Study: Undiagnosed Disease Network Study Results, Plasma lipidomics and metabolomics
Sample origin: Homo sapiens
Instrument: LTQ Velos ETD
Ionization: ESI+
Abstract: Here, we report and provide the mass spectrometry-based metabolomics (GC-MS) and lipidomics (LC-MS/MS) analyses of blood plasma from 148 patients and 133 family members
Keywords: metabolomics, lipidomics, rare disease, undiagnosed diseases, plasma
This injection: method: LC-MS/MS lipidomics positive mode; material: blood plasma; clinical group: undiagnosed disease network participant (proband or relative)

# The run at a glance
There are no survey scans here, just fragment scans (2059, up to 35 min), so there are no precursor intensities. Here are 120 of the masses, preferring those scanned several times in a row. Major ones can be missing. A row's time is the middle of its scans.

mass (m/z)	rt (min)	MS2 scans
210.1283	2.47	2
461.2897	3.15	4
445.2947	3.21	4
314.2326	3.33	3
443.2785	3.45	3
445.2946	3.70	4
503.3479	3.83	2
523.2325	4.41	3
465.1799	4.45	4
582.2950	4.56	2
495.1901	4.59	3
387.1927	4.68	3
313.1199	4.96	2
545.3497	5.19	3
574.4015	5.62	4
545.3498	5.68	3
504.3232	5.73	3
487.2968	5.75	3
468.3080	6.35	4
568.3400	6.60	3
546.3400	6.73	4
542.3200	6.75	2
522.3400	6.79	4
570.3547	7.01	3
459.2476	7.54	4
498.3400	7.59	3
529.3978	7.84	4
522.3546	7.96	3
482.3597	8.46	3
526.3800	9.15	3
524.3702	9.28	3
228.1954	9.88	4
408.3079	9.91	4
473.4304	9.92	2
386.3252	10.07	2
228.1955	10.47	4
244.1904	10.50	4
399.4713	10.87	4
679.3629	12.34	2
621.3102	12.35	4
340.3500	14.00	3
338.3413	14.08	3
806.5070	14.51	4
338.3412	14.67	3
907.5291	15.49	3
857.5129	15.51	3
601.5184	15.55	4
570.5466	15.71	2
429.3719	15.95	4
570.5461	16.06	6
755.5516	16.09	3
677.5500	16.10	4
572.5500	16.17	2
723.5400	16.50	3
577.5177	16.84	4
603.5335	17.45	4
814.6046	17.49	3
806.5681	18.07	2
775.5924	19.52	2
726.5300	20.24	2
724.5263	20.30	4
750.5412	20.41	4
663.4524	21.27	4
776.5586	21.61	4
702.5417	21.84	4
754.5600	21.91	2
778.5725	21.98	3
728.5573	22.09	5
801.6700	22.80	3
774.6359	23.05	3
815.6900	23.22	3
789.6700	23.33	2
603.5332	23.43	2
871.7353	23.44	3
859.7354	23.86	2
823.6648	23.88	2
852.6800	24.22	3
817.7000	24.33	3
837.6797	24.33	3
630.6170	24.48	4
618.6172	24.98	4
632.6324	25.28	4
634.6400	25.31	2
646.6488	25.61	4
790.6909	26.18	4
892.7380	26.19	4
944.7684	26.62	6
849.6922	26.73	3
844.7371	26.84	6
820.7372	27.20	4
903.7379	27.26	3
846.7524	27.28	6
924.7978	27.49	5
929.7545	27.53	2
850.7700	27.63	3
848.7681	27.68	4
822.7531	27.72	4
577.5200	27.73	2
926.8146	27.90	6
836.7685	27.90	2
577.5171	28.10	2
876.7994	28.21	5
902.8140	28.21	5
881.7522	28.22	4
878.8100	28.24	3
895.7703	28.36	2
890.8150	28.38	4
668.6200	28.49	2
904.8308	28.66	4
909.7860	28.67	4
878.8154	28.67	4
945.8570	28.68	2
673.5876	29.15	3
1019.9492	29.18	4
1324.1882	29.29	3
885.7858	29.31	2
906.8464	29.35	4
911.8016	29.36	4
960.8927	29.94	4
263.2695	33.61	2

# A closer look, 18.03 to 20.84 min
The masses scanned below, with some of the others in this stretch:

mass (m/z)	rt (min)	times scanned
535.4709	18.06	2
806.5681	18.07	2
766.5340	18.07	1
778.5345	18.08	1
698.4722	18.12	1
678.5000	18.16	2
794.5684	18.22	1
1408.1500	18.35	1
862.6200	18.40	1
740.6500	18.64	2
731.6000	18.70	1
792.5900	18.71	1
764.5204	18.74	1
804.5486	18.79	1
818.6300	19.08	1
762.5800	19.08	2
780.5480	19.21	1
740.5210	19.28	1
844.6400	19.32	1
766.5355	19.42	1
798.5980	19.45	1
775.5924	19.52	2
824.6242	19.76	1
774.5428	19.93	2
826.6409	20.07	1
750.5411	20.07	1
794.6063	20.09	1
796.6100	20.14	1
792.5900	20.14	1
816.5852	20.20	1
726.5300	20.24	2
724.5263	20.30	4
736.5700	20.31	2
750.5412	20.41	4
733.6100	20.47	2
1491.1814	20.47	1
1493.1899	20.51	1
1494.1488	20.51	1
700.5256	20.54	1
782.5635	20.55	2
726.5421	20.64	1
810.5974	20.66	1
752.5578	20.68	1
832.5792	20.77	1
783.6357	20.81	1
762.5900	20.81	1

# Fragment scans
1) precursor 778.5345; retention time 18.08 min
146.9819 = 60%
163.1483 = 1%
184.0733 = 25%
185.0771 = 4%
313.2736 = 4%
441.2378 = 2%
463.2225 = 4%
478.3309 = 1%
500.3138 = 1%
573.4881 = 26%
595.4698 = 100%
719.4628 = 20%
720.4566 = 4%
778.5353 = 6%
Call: Ion formula probably C42H78NNaO8P+. Confidence 0.51.
Annotated peaks:
- m/z 146.9819 C2H5NaO4P+
- m/z 463.2225 C23H37NaO6P+
- m/z 573.4881 C37H65O4+
- m/z 719.4628 C39H69NaO8P+ loss of C3H9N
- m/z 778.5353 precursor

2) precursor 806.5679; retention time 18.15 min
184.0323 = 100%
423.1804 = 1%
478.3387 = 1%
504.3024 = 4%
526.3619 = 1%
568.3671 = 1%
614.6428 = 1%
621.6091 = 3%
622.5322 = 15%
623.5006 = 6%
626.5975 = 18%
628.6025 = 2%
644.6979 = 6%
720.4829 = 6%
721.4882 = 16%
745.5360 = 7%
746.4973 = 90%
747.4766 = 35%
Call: Ion formula probably C46H81NO8P+. A better scan would help confirm this.

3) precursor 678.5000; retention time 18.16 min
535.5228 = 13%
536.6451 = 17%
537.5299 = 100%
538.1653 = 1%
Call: Likely inorganic or metal-containing ion. Confidence 0.65.

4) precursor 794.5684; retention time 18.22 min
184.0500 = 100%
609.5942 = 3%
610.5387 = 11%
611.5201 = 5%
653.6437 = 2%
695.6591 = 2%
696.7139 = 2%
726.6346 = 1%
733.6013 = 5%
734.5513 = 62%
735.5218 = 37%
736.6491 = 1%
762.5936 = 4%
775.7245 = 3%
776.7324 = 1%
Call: Ion C45H81NO8P+, likely [M+H]+ of C45H80NO8P; structure open. A better scan would help confirm this. Confidence 0.79.
Annotated peaks:
- m/z 610.5387 C37H72NO5+ loss of C8H9O3P
- m/z 611.5201 C44H67O+
- m/z 735.5218 C42H74NO7P+•

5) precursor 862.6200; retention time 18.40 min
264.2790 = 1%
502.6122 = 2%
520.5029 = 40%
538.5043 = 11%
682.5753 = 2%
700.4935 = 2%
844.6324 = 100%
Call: Composition C46H88NO13+; not identified further. A better scan would help confirm this. Some main peaks are unassigned, so the spectrum may be mixed.

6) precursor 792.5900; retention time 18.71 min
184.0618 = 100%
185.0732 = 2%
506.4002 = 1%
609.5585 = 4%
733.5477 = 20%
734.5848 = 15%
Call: Ion formula probably C46H83NO7P+.

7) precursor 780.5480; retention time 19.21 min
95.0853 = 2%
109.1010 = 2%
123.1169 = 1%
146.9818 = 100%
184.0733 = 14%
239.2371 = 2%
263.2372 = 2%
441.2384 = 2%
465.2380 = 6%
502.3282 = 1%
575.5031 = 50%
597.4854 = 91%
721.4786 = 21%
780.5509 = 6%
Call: Ion C42H80NNaO8P+, likely [M+Na]+ of C42H80NO8P; structure open. Confidence 0.83. Class: Glycerophospholipids.
Annotated peaks:
- m/z 146.9818 C2H5NaO4P+
- m/z 465.2380 C23H39NaO6P+
- m/z 575.5031 C37H67O4+
- m/z 721.4786 C39H71NaO8P+ loss of C3H9N
- m/z 780.5509 precursor

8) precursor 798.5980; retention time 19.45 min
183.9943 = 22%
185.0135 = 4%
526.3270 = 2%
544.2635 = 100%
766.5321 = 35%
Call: Ion formula probably C45H85NO8P+. A better scan would help confirm this. Some main peaks are unassigned, so the spectrum may be mixed.

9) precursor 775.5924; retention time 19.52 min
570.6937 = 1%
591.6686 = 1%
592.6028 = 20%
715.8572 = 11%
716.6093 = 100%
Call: Ion formula probably C42H84N2O8P+. A better scan would help confirm this.

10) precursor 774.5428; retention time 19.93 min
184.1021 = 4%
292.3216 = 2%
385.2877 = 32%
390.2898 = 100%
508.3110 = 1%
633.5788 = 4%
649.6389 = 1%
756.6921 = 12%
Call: Ion formula probably C45H77NO7P+. A better scan would help confirm this. Confidence 0.77.

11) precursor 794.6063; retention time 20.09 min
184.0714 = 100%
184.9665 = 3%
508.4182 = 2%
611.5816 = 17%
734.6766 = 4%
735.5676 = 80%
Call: Ion formula probably C46H85NO7P+. This ion alone may not settle the call.

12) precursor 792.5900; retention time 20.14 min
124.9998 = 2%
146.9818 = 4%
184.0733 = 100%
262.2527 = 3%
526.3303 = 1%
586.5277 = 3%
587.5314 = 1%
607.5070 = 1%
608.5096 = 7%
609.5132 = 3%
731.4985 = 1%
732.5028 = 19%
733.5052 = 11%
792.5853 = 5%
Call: Probably PC O-38:6, C46H82NO7P, as [M+H]+. Confidence 0.89.
Annotated peaks:
- m/z 184.0733 C5H15NO4P+
- m/z 792.5853 precursor

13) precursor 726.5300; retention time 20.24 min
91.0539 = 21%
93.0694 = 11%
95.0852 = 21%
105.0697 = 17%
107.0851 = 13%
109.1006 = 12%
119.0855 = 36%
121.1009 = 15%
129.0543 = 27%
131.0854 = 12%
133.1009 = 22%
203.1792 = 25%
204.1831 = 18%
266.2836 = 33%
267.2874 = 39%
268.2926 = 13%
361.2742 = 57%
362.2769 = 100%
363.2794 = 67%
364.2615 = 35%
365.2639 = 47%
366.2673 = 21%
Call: Fragments with one fitting formula: 133.1009 C10H13+, 131.0854 C10H11+, 129.0543 C6H9O3+, 121.1009 C9H13+, 119.0855 C9H11+, 109.1006 C8H13+, 107.0851 C8H11+, 105.0697 C8H9+, 95.0852 C7H11+, 93.0694 C7H9+, 91.0539 C7H7+. Often a marker: 91.0539 (benzyl or tropylium); isomers are possible.

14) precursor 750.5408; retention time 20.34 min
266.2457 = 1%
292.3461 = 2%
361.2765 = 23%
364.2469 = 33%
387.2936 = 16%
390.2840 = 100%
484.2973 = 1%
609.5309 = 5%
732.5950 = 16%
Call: Ion formula probably C43H77NO7P+.

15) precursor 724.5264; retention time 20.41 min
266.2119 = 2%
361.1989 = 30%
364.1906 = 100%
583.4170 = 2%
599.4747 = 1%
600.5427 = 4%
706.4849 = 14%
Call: Ion formula probably C41H75NO7P+. A better scan would help confirm this. Confidence 0.82.
Annotated peaks:
- m/z 364.1906 C23H26NO3+

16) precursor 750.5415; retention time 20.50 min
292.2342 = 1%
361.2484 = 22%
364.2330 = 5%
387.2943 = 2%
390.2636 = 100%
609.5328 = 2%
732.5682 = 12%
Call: Ion formula probably C43H77NO7P+. Confidence 0.72.
Annotated peaks:
- m/z 390.2636 C23H36NO4+

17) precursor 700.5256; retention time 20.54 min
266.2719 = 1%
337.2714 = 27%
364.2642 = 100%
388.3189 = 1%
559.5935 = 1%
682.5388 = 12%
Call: Composition C39H75NO7P+; not identified further. A better scan would help confirm this. Confidence 0.97.
Annotated peaks:
- m/z 364.2642 C25H34NO+

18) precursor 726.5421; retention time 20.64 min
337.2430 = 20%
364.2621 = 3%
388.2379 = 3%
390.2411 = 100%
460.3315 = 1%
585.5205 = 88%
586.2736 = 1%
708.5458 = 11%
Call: Probably LPE 36:4, C41H76NO7P, as [M+H]+.

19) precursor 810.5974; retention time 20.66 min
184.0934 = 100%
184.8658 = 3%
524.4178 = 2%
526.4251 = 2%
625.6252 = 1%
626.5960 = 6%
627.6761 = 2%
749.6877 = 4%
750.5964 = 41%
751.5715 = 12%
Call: Ion formula probably C46H85NO8P+. A better scan would help confirm this.

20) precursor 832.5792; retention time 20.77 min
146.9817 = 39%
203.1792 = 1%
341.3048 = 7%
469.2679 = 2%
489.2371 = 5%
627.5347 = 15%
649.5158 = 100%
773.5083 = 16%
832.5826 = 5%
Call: A weak lead: PC 38:4, C46H84NO8P, [M+Na]+. Confidence 0.50.
Annotated peaks:
- m/z 146.9817 C2H5NaO4P+
- m/z 341.3048 C21H41O3+
- m/z 489.2371 C25H39NaO6P+
- m/z 627.5347 C41H71O4+
- m/z 773.5083 C43H75NaO8P+ loss of C3H9N
- m/z 832.5826 precursor

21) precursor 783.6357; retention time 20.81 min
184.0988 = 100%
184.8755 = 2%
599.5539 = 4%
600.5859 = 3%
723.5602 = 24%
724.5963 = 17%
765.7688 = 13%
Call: Probably SM 40:3;O2, C45H87N2O6P, as [M+H]+. A better scan would help confirm this. Confidence 0.80.
Annotated peaks:
- m/z 184.0988 C12H12N2+•

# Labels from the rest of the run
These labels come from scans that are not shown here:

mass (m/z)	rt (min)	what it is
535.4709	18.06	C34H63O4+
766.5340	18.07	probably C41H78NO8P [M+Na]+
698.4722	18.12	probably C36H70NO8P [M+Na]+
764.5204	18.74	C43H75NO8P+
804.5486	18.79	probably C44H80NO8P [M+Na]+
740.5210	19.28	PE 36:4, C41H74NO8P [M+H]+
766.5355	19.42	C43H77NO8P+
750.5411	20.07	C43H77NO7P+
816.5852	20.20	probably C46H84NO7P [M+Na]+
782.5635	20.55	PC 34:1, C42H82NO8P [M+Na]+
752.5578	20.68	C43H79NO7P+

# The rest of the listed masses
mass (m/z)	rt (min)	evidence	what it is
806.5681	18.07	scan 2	tentatively C46H81NO8P+
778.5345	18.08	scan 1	tentatively C42H78NNaO8P+
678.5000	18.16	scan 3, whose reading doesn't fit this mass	unknown
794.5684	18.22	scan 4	probably C45H80NO8P [M+H]+
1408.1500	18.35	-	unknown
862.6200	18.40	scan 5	probably C46H88NO13+ (the spectrum may be mixed)
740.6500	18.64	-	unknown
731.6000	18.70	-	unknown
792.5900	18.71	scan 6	tentatively C46H83NO7P+
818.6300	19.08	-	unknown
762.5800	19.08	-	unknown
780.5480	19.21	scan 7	probably C42H80NO8P [M+Na]+
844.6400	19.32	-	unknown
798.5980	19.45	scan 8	tentatively C45H85NO8P+ (the spectrum may be mixed)
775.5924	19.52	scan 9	tentatively C42H84N2O8P+
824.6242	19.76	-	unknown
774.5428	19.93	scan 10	tentatively C45H77NO7P+
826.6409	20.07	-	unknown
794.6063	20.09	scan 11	tentatively C46H85NO7P+
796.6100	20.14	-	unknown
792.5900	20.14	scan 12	likely PC O-38:6, C46H82NO7P [M+H]+
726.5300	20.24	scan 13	unknown
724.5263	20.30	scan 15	tentatively C41H75NO7P+
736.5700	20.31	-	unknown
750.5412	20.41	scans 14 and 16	tentatively C43H77NO7P+
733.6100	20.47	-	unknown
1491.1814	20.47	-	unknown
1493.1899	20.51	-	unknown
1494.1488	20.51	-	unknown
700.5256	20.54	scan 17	probably C39H75NO7P+
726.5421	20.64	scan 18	likely LPE 36:4, C41H76NO7P [M+H]+
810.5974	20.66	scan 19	tentatively C46H85NO8P+
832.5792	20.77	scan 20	tentatively PC 38:4, C46H84NO8P [M+Na]+
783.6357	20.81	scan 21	likely SM 40:3;O2, C45H87N2O6P [M+H]+
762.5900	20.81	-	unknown